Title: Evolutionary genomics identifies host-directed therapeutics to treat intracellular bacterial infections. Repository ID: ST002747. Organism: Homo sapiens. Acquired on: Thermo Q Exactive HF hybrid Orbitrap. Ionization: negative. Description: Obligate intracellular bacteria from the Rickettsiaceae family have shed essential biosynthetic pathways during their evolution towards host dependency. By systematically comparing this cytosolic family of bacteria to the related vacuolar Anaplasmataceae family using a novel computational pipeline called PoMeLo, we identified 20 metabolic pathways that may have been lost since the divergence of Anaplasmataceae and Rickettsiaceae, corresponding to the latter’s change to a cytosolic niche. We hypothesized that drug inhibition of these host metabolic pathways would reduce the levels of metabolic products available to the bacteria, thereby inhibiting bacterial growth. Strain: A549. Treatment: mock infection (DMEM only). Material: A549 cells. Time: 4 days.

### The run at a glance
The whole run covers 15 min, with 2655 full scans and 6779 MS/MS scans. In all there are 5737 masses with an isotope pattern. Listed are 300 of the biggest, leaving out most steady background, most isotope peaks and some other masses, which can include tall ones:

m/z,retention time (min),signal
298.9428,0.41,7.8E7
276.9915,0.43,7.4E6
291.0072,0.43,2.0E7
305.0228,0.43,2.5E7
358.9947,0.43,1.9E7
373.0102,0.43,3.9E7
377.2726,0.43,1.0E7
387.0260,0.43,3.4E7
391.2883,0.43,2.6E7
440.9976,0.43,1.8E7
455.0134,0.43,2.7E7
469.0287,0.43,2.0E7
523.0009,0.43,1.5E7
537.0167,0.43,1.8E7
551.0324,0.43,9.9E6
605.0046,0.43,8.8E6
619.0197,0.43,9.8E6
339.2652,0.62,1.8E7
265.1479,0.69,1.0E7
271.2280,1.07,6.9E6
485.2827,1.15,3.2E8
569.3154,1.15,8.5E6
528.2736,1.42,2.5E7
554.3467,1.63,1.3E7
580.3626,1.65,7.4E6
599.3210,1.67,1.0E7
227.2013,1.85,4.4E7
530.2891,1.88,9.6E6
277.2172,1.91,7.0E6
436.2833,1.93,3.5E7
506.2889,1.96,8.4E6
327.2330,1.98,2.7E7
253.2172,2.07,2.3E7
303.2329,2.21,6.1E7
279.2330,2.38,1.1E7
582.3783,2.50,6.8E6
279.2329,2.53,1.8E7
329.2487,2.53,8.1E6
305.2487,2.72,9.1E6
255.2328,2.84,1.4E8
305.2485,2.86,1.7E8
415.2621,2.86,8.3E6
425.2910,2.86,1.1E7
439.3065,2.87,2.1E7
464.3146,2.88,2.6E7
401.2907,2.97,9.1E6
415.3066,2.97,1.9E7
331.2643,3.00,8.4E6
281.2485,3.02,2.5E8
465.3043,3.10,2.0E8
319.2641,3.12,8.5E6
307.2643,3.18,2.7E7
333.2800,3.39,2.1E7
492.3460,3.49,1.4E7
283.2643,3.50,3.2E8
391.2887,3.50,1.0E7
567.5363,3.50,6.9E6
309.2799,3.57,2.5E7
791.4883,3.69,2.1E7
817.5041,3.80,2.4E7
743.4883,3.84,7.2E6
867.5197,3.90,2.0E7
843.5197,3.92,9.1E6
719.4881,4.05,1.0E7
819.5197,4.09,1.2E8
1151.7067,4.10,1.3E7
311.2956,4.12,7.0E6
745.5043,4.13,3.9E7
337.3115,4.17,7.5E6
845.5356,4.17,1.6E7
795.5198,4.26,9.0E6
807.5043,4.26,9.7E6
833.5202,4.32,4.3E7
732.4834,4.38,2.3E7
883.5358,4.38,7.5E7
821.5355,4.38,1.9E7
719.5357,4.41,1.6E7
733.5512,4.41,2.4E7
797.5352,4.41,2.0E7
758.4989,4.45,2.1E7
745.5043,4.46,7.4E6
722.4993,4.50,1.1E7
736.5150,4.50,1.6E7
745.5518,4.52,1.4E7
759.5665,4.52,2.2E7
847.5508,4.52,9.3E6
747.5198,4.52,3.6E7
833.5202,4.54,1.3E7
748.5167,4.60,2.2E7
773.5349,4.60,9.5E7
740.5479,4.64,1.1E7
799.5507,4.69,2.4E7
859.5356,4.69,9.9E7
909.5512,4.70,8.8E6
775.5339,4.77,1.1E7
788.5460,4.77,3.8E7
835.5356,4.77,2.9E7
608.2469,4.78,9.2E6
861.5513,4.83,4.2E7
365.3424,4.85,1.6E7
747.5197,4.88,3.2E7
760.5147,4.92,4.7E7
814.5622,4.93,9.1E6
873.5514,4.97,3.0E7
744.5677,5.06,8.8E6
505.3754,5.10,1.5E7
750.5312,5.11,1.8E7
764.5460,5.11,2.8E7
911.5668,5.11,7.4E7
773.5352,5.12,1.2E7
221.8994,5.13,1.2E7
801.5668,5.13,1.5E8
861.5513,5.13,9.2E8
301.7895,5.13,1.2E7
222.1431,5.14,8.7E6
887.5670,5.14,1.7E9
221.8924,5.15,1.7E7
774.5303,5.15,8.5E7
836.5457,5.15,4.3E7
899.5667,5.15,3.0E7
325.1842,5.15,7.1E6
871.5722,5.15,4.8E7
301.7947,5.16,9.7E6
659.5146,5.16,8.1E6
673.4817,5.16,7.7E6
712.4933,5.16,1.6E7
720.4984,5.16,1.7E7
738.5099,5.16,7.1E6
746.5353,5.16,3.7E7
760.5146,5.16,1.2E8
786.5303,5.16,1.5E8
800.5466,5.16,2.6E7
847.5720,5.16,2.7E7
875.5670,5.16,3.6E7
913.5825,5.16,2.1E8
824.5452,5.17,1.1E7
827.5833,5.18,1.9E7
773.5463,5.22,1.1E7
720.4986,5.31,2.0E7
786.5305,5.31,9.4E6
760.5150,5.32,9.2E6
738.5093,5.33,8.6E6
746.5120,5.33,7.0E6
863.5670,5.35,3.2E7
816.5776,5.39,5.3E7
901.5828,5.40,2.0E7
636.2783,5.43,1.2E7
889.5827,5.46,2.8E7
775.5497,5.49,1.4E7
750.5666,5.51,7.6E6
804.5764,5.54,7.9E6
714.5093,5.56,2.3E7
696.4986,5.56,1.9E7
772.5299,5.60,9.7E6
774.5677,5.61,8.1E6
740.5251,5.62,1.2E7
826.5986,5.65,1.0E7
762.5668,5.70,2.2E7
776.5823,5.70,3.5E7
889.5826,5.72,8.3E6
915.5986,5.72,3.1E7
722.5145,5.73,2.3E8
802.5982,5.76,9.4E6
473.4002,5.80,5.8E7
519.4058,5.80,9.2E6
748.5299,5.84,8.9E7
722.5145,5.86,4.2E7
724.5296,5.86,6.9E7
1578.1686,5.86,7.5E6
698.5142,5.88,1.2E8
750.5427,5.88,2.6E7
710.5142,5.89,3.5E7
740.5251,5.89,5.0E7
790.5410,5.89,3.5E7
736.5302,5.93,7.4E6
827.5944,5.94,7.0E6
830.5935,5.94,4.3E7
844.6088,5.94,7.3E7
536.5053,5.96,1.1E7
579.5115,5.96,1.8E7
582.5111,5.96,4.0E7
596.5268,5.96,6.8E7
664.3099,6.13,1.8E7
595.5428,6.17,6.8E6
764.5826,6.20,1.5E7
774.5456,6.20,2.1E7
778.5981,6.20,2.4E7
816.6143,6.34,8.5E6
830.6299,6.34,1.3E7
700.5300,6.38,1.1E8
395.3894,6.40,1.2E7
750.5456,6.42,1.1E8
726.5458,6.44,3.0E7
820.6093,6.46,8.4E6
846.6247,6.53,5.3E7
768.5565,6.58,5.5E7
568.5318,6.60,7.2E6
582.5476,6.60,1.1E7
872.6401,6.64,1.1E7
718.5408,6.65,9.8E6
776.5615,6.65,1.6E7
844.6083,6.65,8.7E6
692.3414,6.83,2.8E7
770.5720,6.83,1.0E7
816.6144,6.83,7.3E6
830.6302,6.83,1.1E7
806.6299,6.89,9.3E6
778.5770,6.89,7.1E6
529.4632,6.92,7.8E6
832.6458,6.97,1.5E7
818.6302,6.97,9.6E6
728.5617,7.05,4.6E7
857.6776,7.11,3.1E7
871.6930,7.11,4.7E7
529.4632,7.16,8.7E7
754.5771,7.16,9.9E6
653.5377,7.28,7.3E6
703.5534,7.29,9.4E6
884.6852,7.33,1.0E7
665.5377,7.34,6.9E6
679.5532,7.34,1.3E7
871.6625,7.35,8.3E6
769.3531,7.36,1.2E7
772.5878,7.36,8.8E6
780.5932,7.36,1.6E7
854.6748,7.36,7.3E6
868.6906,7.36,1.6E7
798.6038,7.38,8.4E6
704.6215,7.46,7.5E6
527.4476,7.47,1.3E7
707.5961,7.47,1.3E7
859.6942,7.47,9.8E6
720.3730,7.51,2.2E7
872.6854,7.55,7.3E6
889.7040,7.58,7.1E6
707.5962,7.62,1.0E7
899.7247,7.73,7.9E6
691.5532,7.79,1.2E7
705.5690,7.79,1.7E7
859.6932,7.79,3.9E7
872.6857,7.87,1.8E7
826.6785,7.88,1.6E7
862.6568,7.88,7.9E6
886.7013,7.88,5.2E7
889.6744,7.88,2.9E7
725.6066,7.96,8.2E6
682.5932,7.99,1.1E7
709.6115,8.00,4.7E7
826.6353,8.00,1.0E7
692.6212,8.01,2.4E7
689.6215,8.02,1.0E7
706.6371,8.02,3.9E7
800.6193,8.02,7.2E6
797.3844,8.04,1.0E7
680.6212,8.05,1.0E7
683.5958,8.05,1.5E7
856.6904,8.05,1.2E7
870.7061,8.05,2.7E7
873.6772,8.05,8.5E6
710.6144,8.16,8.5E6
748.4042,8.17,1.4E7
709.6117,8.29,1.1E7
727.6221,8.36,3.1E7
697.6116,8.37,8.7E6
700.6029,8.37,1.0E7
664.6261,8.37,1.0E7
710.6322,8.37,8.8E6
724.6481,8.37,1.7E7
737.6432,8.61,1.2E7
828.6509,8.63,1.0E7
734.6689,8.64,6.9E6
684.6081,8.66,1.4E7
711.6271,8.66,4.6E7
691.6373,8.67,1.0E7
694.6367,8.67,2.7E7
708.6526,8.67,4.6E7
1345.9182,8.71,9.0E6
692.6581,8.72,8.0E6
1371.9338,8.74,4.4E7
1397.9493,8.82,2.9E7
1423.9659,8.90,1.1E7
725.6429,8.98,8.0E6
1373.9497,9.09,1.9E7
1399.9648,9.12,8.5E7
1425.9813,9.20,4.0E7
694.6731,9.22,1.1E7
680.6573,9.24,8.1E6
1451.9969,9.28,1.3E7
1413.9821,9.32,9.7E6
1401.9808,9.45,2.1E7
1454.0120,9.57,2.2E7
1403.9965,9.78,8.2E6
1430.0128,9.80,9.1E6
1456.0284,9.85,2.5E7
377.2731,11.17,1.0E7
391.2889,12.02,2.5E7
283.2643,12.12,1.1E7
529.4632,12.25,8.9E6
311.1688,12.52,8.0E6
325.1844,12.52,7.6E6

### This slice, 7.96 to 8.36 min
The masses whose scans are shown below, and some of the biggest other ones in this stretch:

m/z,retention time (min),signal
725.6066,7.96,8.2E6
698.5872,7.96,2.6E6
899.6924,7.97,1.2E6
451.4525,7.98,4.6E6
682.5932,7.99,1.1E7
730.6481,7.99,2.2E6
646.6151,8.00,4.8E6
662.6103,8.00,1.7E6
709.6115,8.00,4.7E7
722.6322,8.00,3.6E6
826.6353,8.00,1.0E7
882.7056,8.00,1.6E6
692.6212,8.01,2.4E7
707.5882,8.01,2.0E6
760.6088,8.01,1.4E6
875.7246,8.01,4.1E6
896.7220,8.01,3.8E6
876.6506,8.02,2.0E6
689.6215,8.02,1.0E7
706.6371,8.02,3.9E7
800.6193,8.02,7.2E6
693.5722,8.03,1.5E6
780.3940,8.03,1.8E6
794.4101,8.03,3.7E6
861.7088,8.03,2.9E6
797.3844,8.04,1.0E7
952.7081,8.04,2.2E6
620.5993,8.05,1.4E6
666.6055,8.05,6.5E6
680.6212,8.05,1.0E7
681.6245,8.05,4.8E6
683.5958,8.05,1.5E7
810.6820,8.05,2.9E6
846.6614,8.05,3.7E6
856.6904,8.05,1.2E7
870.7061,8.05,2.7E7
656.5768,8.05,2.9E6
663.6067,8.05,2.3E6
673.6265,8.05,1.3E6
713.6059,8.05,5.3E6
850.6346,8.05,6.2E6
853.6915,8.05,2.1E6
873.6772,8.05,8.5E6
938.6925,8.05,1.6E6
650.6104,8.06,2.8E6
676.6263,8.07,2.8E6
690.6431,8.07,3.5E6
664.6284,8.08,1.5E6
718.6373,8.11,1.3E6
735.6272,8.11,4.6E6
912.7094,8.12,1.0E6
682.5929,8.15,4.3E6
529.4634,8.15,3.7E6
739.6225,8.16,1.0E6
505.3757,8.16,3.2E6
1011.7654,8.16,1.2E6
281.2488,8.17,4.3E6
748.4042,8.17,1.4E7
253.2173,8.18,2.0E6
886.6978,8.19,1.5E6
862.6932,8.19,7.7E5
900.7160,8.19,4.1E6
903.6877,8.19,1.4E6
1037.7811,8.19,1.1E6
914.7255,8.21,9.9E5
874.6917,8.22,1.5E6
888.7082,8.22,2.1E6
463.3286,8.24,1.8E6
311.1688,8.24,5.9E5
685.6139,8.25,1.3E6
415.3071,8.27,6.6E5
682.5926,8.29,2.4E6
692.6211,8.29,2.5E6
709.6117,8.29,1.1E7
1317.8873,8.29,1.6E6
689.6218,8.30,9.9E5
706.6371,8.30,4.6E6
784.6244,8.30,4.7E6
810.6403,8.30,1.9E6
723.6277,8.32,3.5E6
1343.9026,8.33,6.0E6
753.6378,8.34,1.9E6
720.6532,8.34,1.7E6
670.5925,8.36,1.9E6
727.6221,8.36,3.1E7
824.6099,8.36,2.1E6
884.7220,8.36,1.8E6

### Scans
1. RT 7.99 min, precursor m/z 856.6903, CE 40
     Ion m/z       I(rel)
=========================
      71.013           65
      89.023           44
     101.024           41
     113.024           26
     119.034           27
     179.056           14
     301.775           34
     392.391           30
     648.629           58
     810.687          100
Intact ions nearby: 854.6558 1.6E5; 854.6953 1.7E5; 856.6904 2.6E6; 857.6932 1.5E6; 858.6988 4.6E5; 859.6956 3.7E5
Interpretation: The ion is C49H94NO10-.

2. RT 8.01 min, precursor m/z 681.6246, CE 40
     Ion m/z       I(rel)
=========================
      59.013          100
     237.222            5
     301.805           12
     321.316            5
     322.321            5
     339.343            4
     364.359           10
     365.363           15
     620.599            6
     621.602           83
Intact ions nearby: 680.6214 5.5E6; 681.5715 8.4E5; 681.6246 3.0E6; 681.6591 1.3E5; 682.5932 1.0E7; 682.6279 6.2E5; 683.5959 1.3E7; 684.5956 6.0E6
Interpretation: The ion is C42H82NO5-. What was isolated is the M+1 isotope of that ion.

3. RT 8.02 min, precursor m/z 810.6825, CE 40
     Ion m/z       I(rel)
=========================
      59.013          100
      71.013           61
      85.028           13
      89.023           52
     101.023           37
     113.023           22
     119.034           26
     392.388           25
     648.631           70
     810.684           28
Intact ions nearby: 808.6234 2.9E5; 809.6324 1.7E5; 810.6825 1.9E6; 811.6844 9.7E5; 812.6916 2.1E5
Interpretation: Elutes with scan 1, and the two masses fit one molecule, C48H93NO8, as [M+HCOO]- there and [M-H]- here. That would make the ion C48H92NO8-.

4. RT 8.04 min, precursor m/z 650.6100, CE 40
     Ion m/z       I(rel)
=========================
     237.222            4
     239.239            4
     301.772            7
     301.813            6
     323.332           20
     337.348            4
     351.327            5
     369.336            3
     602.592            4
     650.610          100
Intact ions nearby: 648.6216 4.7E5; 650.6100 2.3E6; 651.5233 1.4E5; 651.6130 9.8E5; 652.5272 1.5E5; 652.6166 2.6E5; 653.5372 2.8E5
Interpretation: Tentatively the lipid Cer 41:1;O3 (C41H81NO4, [M-H]-).
Peak formulas, by exact mass:
- 650.610 = precursor
- 369.336 = C23H45O3-
- 351.327 = C23H43O2-
- 323.332 = C22H43O-
- 239.239 = C16H31O-
- 237.222 = C16H29O-

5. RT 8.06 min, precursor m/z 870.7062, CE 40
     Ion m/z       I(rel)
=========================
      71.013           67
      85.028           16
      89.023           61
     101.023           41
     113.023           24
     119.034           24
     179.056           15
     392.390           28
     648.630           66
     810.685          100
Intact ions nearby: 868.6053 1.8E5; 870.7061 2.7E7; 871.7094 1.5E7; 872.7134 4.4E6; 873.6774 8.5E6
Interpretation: Elutes with scan 1, and the two masses fit one molecule, C48H93NO8, as [M+HCOO]- there and [M+CH3COO]- here. So this ion is probably C50H96NO10-.

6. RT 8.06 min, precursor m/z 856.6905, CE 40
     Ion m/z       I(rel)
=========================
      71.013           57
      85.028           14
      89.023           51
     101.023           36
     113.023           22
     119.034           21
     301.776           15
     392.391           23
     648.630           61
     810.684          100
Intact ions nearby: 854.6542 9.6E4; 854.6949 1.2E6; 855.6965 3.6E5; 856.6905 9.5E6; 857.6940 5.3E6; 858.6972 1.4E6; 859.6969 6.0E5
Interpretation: The ion is C49H94NO10-.
Peak formulas, by exact mass:
- 810.684 = C48H92NO8- (loss of CH2O2)
- 648.630 = C42H82NO3-
- 89.023 = C3H5O3-

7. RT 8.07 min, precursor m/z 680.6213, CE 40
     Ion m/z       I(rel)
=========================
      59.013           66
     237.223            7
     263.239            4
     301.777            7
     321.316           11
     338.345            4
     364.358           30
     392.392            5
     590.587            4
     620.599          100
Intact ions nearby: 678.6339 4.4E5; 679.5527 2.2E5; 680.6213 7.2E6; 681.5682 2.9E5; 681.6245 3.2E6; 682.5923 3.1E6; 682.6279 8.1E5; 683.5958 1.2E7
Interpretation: The ion is C42H82NO5-.
Peak formulas, by exact mass:
- 620.599 = C40H78NO3- (loss of C2H4O2)
- 590.587 = C39H76NO2- (loss of C3H6O3)
- 364.358 = C24H46NO-
- 321.316 = C22H41O-
- 237.223 = C16H29O-

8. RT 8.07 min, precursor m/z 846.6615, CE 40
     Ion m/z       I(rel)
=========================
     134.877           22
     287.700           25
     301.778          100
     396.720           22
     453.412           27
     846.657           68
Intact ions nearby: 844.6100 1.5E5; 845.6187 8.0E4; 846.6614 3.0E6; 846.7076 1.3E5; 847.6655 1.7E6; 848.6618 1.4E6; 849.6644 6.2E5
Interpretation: Appears at about the same time as scan 1, and the two masses fit one molecule, C48H93NO8, as [M+HCOO]- there and [M+Cl]- here. So this ion is probably C48H93ClNO8-.

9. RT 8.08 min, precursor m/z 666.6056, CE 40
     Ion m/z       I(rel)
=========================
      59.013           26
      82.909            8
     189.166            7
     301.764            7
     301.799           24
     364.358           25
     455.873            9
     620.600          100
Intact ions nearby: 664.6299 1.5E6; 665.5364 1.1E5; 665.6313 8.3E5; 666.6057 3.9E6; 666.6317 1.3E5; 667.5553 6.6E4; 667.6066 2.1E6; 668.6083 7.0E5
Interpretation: Elutes with scan 7, and the two masses fit one molecule, C40H79NO3, as [M+CH3COO]- there and [M+HCOO]- here. That would make the ion C41H80NO5-.
Peak formulas, by exact mass:
- 620.600 = C40H78NO3- (loss of CH2O2)
- 364.358 = C24H46NO-

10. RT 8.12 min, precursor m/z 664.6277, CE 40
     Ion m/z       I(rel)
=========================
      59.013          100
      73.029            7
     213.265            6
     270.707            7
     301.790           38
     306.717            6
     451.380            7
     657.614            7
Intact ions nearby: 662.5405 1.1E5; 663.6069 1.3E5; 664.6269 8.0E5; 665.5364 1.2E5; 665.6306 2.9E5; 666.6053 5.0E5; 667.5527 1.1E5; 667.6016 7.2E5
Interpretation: The ion is C42H82NO4-. A better scan would help confirm this.

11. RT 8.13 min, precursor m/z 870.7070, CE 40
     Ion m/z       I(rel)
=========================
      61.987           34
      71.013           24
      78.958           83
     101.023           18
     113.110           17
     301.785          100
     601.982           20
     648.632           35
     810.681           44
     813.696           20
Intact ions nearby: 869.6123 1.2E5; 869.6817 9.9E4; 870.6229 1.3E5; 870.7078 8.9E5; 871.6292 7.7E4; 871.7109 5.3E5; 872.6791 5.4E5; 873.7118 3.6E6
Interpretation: Elutes with scan 1, and the two masses fit one molecule, C48H93NO8, as [M+HCOO]- there and [M+CH3COO]- here. That would make the ion C50H96NO10-.

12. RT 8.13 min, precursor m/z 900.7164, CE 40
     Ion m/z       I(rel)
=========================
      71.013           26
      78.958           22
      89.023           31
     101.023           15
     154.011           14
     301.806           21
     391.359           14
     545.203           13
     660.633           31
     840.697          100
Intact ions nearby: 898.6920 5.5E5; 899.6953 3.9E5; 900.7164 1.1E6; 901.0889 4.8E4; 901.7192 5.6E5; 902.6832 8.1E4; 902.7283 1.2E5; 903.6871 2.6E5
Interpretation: The ion is C51H98NO11-.

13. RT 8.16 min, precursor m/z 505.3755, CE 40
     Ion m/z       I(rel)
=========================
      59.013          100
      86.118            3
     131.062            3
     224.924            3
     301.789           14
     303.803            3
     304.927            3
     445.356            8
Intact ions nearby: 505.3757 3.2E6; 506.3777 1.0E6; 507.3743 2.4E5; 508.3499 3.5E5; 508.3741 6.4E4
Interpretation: Best ion formula, uncertain: C27H53O8-. A better scan would help confirm this.

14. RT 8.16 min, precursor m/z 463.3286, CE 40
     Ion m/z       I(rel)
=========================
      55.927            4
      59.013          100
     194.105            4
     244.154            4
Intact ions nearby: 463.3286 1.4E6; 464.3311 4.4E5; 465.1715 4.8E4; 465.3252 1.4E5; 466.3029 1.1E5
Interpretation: Best ion formula, uncertain: C24H47O8-.

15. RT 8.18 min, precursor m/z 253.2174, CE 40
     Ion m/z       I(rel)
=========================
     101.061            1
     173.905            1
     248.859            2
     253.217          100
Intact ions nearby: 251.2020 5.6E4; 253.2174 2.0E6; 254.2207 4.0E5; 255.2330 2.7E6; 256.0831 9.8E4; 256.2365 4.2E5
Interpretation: Best ion formula, uncertain: C16H29O2-. A better scan would help confirm this.

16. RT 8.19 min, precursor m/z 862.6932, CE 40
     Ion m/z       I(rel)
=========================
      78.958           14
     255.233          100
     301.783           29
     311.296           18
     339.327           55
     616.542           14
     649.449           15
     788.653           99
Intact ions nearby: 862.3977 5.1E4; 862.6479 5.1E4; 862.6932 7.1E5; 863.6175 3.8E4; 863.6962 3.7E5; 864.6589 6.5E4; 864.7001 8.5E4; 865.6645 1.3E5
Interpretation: Likely formula C46H94NO7P ([M+CH3COO]-, ion C48H97NO9P-). Likely class: Glycerophospholipids.
Peak formulas, by exact mass:
- 788.653 = C45H91NO7P- (loss of C3H6O2)
- 616.542 = C36H75NO4P-
- 339.327 = C22H43O2-
- 311.296 = C20H39O2-
- 255.233 = C16H31O2-
- 78.958 = O3P-

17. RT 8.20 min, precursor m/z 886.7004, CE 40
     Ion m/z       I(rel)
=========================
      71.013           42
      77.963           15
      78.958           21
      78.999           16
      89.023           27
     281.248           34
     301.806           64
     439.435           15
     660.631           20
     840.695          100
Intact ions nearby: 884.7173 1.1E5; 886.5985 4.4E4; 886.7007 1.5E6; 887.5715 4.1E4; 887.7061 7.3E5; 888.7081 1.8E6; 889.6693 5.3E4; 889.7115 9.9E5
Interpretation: Comes out with scan 12, and together they fit one molecule, C49H95NO9, as [M+CH3COO]- there and [M+HCOO]- here. That would make the ion C50H96NO11-.

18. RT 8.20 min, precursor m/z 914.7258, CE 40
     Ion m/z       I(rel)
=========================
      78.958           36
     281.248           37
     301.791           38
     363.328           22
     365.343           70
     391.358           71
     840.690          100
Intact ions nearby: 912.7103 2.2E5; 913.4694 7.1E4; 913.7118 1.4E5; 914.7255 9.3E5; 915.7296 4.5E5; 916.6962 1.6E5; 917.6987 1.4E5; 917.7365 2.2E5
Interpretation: The ion is C52H101NO9P-. Likely class: Glycerophospholipids.
Peak formulas, by exact mass:
- 391.358 = C26H47O2-
- 365.343 = C24H45O2-
- 281.248 = C18H33O2-

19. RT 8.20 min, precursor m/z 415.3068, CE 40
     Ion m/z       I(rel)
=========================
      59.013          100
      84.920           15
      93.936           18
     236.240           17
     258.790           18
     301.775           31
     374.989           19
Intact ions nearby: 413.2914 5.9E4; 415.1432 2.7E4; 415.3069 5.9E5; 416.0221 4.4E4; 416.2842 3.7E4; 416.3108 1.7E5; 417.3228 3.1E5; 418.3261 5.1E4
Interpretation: Best ion formula, uncertain: C23H43O6-. A better scan would help confirm this. Much of the strong signal is not assigned to this ion.

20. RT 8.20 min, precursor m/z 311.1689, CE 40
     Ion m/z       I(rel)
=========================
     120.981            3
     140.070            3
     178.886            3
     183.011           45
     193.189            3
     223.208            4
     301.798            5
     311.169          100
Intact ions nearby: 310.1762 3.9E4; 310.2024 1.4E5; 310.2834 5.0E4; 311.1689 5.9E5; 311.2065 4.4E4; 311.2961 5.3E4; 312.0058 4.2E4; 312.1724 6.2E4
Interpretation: Likely formula C17H28O3S ([M-H]-, ion C17H27O3S-). Likely class: Benzene and substituted derivatives. A better scan would help confirm this.
Peak formulas, by exact mass:
- 311.169 = precursor
- 183.011 = C8H7O3S-
Ranked candidates for C17H28O3S [M-H]-:
- 0.12 4-undecan-3-ylbenzenesulfonic acid, CCCCCCCCC(CC)c1ccc(S(=O)(=O)O)cc1
- 0.10 4-undecan-6-ylbenzenesulfonic acid, CCCCCC(CCCCC)c1ccc(S(=O)(=O)O)cc1
- 0.06 C11-LAS, CCCCCCC(CCCC)c1ccc(S(=O)(=O)O)cc1
- 0.06 4-undecan-2-ylbenzenesulfonic acid, CCCCCCCCCC(C)c1ccc(S(=O)(=O)O)cc1
- 0.66 none of these

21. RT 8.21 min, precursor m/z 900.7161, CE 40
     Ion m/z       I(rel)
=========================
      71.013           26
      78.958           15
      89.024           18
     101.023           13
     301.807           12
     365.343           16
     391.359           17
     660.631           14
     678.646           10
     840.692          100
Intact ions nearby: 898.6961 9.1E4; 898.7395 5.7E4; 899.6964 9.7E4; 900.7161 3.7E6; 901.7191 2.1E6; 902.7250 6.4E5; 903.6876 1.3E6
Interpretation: The ion is C51H98NO11-.
Peak formulas, by exact mass:
- 840.692 = C49H94NO9- (loss of C2H4O2)
- 660.631 = C43H82NO3-
- 391.359 = C26H47O2-
- 101.023 = C4H5O3-
- 89.024 = C3H5O3-

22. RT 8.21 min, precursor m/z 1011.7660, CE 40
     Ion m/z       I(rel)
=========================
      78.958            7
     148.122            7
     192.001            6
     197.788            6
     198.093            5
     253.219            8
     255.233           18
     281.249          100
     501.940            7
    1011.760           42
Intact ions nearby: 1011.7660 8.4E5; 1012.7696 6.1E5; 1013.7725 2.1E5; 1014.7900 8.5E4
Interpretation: Likely formula C58H109O11P ([M-H]-, ion C58H108O11P-). Likely class: Glycerophospholipids.
Peak formulas, by exact mass:
- 1011.760 = precursor
- 281.249 = C18H33O2-
- 255.233 = C16H31O2-
- 78.958 = O3P-
Ranked candidates for C58H109O11P [M-H]-:
- 0.14 CCCCCCCCC=CCCCCCCCC(=O)OCC(COP(=O)(O)OCC(CO)OC(=O)CCCCCCCCCCCCCCC)OC(=O)CCCCCCCC=CCCCCCCCC
- 0.09 CCCCCCC=CCCCCCCCC(=O)OCC(COP(=O)(O)OCC(CO)OC(=O)CCCCCCCCCCCCCCCCC)OC(=O)CCCCCCCC=CCCCCCCCC
- 0.06 CCCCCCCCC=CCCCCCCCC(=O)OCC(COP(=O)(O)OCC(O)COC(=O)CCCCCCCCCCCCCCC)OC(=O)CCCCCCCC=CCCCCCCCC
- 0.71 none of these

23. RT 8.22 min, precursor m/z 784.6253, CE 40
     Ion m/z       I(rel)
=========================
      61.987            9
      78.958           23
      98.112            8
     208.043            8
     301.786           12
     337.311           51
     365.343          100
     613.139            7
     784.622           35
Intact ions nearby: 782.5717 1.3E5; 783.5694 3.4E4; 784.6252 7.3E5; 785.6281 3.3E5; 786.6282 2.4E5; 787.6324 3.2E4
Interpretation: Likely formula C45H88NO7P ([M-H]-, ion C45H87NO7P-). Likely class: Glycerophospholipids. A better scan would help confirm this.
Peak formulas, by exact mass:
- 784.622 = precursor
- 365.343 = C24H45O2-
- 337.311 = C22H41O2-
- 78.958 = O3P-

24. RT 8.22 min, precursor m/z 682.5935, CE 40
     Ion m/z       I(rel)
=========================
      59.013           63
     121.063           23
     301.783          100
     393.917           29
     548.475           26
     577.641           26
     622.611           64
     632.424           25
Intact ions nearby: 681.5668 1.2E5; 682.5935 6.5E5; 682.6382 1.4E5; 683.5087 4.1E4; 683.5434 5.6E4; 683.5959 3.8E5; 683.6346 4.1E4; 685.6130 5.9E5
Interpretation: Likely inorganic or metal-containing ion. A better scan would help confirm this.

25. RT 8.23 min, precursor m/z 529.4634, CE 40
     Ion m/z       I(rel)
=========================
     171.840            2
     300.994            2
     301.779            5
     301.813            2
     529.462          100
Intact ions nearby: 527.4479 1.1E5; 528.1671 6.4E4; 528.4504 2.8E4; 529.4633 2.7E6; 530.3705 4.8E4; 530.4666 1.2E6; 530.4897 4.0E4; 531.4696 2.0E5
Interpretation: Best ion formula, uncertain: C35H61O3-. A better scan would help confirm this.

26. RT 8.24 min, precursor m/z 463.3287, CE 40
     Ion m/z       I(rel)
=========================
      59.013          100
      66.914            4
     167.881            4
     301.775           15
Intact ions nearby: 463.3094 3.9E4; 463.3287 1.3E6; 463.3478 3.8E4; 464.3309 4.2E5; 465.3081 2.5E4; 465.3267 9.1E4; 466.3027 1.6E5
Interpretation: Best ion formula, uncertain: C24H47O8-.

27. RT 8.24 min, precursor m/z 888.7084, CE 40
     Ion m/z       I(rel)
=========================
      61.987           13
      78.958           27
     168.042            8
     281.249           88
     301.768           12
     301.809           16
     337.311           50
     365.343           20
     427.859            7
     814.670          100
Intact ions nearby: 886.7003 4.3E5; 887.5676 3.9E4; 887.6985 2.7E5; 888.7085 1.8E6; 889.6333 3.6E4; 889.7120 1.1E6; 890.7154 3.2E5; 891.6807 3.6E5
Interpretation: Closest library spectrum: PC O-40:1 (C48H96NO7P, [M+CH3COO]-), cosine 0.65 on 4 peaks; too weak to name it.

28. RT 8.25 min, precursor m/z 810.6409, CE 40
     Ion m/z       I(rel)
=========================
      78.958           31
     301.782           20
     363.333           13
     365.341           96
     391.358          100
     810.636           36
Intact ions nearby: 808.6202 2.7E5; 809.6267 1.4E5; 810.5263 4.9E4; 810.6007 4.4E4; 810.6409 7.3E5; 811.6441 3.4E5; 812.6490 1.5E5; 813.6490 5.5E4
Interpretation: Likely formula C47H90NO7P ([M-H]-, ion C47H89NO7P-). Likely class: Glycerophospholipids.
Peak formulas, by exact mass:
- 810.636 = precursor
- 391.358 = C26H47O2-
- 365.341 = C24H45O2-
- 78.958 = O3P-

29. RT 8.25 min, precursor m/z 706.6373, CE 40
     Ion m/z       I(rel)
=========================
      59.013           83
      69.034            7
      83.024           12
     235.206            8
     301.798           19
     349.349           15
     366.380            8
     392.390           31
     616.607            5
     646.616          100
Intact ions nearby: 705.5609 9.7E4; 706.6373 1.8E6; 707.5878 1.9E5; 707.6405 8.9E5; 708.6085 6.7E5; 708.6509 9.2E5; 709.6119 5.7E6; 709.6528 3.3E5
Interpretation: Best ion formula, uncertain: C44H84NO5-. Another ion of the same compound would help confirm this.
Peak formulas, by exact mass:
- 646.616 = C42H80NO3- (loss of C2H4O2)
- 392.390 = C26H50NO-
- 235.206 = C16H27O-
- 69.034 = C4H5O-

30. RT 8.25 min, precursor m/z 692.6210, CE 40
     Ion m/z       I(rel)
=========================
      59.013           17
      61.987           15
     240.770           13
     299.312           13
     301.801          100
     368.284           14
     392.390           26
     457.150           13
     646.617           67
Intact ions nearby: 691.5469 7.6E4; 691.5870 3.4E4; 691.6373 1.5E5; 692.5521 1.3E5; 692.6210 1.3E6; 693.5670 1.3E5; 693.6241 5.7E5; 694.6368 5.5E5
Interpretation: Appears at about the same time as scan 29, and together they fit one molecule, C42H81NO3, as [M+CH3COO]- there and [M+HCOO]- here. The ion is then C43H82NO5-.

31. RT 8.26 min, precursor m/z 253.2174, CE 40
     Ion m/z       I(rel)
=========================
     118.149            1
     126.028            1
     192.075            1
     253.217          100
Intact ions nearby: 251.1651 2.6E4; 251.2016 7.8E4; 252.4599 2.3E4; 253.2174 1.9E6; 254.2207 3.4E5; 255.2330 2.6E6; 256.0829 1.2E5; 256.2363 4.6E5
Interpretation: Best ion formula, uncertain: C16H29O2-. May be an in-source fragment.

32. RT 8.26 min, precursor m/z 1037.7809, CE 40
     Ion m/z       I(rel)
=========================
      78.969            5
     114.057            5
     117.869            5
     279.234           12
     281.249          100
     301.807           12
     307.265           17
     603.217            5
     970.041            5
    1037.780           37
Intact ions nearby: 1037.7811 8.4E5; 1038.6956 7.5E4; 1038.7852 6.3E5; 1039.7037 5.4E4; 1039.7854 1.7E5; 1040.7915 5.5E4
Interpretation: Likely formula C60H111O11P ([M-H]-, ion C60H110O11P-).
Peak formulas, by exact mass:
- 1037.780 = precursor
- 281.249 = C18H33O2-
Ranked candidates for C60H111O11P [M-H]-:
- 0.10 CCCCCCCCC=CCCCCCCCC(=O)OCC(O)COP(=O)(O)OCC(COC(=O)CCCCCCCC=CCCCCCCCC)OC(=O)CCCCCCCC=CCCCCCCCC
- 0.10 CCCCCC=CCC=CCCCCCCCCCC(=O)OC(COC(=O)CCCCCCCC=CCCCCCCCC)COP(=O)(O)OCC(CO)OC(=O)CCCCCCCCCCCCCCC
- 0.10 CCCCCCCCC=CCCCCCCCC(=O)OCC(COP(=O)(O)OCC(CO)OC(=O)CCCCCCCC=CCCCCCCCC)OC(=O)CCCCCCCC=CCCCCCCCC
- 0.09 CCCCCC=CCC=CCCCCCCCCCC(=O)OCC(COP(=O)(O)OCC(CO)OC(=O)CCCCCCCCCCCCCCC)OC(=O)CCCCCCCC=CCCCCCCCC
- 0.61 none of these

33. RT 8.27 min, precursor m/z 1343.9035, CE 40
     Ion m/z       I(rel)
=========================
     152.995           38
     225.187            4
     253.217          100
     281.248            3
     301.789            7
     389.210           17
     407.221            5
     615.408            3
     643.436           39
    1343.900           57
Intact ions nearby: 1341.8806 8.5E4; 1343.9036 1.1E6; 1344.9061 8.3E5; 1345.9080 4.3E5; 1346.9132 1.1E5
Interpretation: Likely formula C73H134O17P2 ([M-H]-, ion C73H133O17P2-).
Peak formulas, by exact mass:
- 1343.900 = precursor
- 407.221 = C19H36O7P-
- 389.210 = C19H34O6P-
- 253.217 = C16H29O2-
- 225.187 = C14H25O2-
- 152.995 = C3H6O5P-

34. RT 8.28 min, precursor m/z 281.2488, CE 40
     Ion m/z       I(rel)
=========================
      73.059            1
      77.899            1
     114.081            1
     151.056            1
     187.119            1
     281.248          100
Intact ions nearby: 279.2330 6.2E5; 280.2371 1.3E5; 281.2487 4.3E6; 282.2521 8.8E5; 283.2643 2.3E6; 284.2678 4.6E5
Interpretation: Best ion formula, uncertain: C18H33O2-. May be an in-source fragment.

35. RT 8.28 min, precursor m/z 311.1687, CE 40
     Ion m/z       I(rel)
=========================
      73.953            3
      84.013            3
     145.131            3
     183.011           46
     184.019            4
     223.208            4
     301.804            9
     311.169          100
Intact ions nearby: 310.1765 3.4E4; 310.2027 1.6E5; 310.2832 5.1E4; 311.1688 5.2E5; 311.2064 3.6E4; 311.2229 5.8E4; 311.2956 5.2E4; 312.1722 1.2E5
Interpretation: Likely formula C17H28O3S ([M-H]-, ion C17H27O3S-). Likely class: Benzene and substituted derivatives. A better scan would help confirm this.
Peak formulas, by exact mass:
- 311.169 = precursor
- 183.011 = C8H7O3S-
Ranked candidates for C17H28O3S [M-H]-:
- 0.12 4-undecan-3-ylbenzenesulfonic acid, CCCCCCCCC(CC)c1ccc(S(=O)(=O)O)cc1
- 0.10 4-undecan-6-ylbenzenesulfonic acid, CCCCCC(CCCCC)c1ccc(S(=O)(=O)O)cc1
- 0.06 C11-LAS, CCCCCCC(CCCC)c1ccc(S(=O)(=O)O)cc1
- 0.06 4-undecan-2-ylbenzenesulfonic acid, CCCCCCCCCC(C)c1ccc(S(=O)(=O)O)cc1
- 0.66 none of these

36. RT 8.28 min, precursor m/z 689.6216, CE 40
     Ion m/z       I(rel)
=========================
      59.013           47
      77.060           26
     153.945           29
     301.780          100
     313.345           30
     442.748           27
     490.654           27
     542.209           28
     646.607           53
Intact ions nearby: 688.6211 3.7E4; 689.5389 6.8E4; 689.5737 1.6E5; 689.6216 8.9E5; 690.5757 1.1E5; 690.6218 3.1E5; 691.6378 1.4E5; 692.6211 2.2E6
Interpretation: Likely inorganic or metal-containing ion. A better scan would help confirm this.

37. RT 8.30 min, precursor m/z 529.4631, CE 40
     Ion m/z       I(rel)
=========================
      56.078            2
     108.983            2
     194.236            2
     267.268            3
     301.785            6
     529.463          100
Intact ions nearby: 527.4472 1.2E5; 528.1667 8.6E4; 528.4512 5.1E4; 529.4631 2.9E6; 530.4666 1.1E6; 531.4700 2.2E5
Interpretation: Best ion formula, uncertain: C35H61O3-. A better scan would help confirm this.

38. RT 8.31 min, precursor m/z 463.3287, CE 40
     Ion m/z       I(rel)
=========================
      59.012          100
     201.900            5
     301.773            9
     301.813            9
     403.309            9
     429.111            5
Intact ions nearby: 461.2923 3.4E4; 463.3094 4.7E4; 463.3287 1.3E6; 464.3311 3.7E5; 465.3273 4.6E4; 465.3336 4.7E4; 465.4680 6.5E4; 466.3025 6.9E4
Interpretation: Best ion formula, uncertain: C24H47O8-. A better scan would help confirm this.

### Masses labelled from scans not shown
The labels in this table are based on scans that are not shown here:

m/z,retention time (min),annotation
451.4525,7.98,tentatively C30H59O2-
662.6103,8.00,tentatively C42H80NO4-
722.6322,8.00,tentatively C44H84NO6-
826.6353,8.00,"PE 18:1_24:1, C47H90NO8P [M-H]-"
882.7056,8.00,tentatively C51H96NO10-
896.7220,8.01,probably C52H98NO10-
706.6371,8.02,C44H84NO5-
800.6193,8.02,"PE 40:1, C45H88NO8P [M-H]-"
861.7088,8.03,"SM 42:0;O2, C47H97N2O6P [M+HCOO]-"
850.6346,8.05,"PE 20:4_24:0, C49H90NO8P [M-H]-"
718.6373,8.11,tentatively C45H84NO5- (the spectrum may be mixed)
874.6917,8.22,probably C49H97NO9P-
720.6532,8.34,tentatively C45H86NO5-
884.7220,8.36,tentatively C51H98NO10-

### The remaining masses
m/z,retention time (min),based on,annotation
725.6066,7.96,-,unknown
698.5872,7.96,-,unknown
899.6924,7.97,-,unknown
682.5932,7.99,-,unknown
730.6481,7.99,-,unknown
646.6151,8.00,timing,probably [M-H]- of the molecule that gives 706.6371 (C42H81NO3)
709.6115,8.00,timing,probably [M+NO3]- of the molecule that gives 706.6371 (C42H81NO3)
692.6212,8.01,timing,probably [M+HCOO]- of the molecule that gives 706.6371 (C42H81NO3)
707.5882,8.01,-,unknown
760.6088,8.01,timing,probably [M+CF3COO]- of the molecule that gives 706.6371 (C42H81NO3)
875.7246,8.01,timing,probably [M+CH3COO]- of the molecule that gives 861.7088 (SM 42:0;O2)
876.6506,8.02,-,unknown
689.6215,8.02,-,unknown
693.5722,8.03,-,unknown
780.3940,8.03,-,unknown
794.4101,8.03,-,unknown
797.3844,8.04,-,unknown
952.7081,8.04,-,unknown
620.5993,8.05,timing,probably [M-H]- of the molecule that gives 680.6212 (C40H79NO3)
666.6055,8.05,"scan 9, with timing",probably [M+HCOO]- of the molecule that gives 680.6212 (C40H79NO3)
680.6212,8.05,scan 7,"C42H82NO5-, which with 620.5993, 666.6055, 656.5768 and 683.5958 fits [M+CH3COO]- of C40H79NO3"
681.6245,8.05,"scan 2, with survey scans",probably an isotope peak of 680.6212
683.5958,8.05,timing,probably [M+NO3]- of the molecule that gives 680.6212 (C40H79NO3)
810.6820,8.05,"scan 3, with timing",probably [M-H]- of the molecule that gives 870.7061 (C48H93NO8)
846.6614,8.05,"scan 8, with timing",probably [M+Cl]- of the molecule that gives 870.7061 (C48H93NO8)
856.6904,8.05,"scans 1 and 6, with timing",probably [M+HCOO]- of the molecule that gives 870.7061 (C48H93NO8)
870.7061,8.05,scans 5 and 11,"probably C50H96NO10-, which with 810.6820, 856.6904, 846.6614 and 873.6772 fits [M+CH3COO]- of C48H93NO8"
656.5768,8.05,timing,probably [M+Cl]- of the molecule that gives 680.6212 (C40H79NO3)
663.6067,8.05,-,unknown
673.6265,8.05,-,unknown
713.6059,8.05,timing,probably [M+NO3]- of the molecule that gives 650.6104 (tentatively Cer 41:1;O3)
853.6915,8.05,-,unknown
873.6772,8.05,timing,probably [M+NO3]- of the molecule that gives 870.7061 (C48H93NO8)
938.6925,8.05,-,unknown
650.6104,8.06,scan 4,"tentatively Cer 41:1;O3, C41H81NO4 [M-H]-"
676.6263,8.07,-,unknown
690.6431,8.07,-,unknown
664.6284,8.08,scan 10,probably C42H82NO4-
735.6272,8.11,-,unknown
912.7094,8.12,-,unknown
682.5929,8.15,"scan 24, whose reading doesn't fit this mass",unknown
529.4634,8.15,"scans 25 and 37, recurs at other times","tentatively C35H61O3- (perhaps background, or a peak's tail)"
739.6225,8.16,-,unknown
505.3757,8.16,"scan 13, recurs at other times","tentatively C27H53O8- (perhaps background, or a peak's tail)"
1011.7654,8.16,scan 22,probably C58H109O11P [M-H]-
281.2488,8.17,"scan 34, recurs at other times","tentatively C18H33O2- (perhaps background, or a peak's tail)"
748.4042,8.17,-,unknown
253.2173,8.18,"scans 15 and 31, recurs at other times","tentatively C16H29O2- (perhaps background, or a peak's tail)"
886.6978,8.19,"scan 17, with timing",probably [M+HCOO]- of the molecule that gives 900.7160 (C49H95NO9)
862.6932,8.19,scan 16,probably C46H94NO7P [M+CH3COO]-
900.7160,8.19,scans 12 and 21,"probably C51H98NO11-, which with 886.6978 and 903.6877 fits [M+CH3COO]- of C49H95NO9"
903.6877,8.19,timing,probably [M+NO3]- of the molecule that gives 900.7160 (C49H95NO9)
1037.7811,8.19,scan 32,probably C60H111O11P [M-H]-
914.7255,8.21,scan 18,C52H101NO9P-
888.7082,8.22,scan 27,unknown
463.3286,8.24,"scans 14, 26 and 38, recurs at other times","tentatively C24H47O8- (perhaps background, or a peak's tail)"
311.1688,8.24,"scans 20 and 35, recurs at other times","probably C17H28O3S [M-H]- (perhaps background, or a peak's tail)"
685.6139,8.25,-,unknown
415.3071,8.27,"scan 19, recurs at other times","tentatively C23H43O6- (the spectrum may be mixed) (perhaps background, or a peak's tail)"
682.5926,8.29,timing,probably [M+Cl]- of the molecule that gives 706.6371 (tentatively C42H81NO3)
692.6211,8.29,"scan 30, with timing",probably [M+HCOO]- of the molecule that gives 706.6371 (tentatively C42H81NO3)
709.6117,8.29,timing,probably [M+NO3]- of the molecule that gives 706.6371 (tentatively C42H81NO3)
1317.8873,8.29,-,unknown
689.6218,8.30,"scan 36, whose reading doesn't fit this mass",unknown
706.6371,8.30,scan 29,"tentatively C44H84NO5-, which with 692.6211, 682.5926 and 709.6117 fits [M+CH3COO]- of C42H81NO3"
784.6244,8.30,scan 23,probably C45H88NO7P [M-H]-
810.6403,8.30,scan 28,probably C47H90NO7P [M-H]-
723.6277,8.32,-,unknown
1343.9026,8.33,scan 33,probably C73H134O17P2 [M-H]-
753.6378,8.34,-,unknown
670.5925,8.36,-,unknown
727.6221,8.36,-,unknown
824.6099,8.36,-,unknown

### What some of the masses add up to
- At 8.02 min, 5 masses probably come from one molecule, C42H81NO3: 706.6371 [M+CH3COO]-, 646.6151 [M-H]-, 692.6212 [M+HCOO]-, 709.6115 [M+NO3]- and 760.6088 [M+CF3COO]-.
- At 8.03 min, 2 masses probably come from one molecule, SM 42:0;O2 (C47H97N2O6P): 861.7088 [M+HCOO]- and 875.7246 [M+CH3COO]-.
- At 8.05 min, 5 masses probably come from one molecule, C48H93NO8: 870.7061 [M+CH3COO]-, 810.6820 [M-H]-, 856.6904 [M+HCOO]-, 846.6614 [M+Cl]- and 873.6772 [M+NO3]-.
- At 8.05 min, 5 masses probably come from one molecule, C40H79NO3: 680.6212 [M+CH3COO]-, 620.5993 [M-H]-, 666.6055 [M+HCOO]-, 656.5768 [M+Cl]- and 683.5958 [M+NO3]-.
- At 8.06 min, 2 masses probably come from one molecule, tentatively Cer 41:1;O3 (C41H81NO4): 650.6104 [M-H]- and 713.6059 [M+NO3]-.
- At 8.19 min, 3 masses probably come from one molecule, C49H95NO9: 900.7160 [M+CH3COO]-, 886.6978 [M+HCOO]- and 903.6877 [M+NO3]-.
- At 8.30 min, 4 masses probably come from one molecule, C42H81NO3: 706.6371 [M+CH3COO]-, 692.6211 [M+HCOO]-, 682.5926 [M+Cl]- and 709.6117 [M+NO3]-.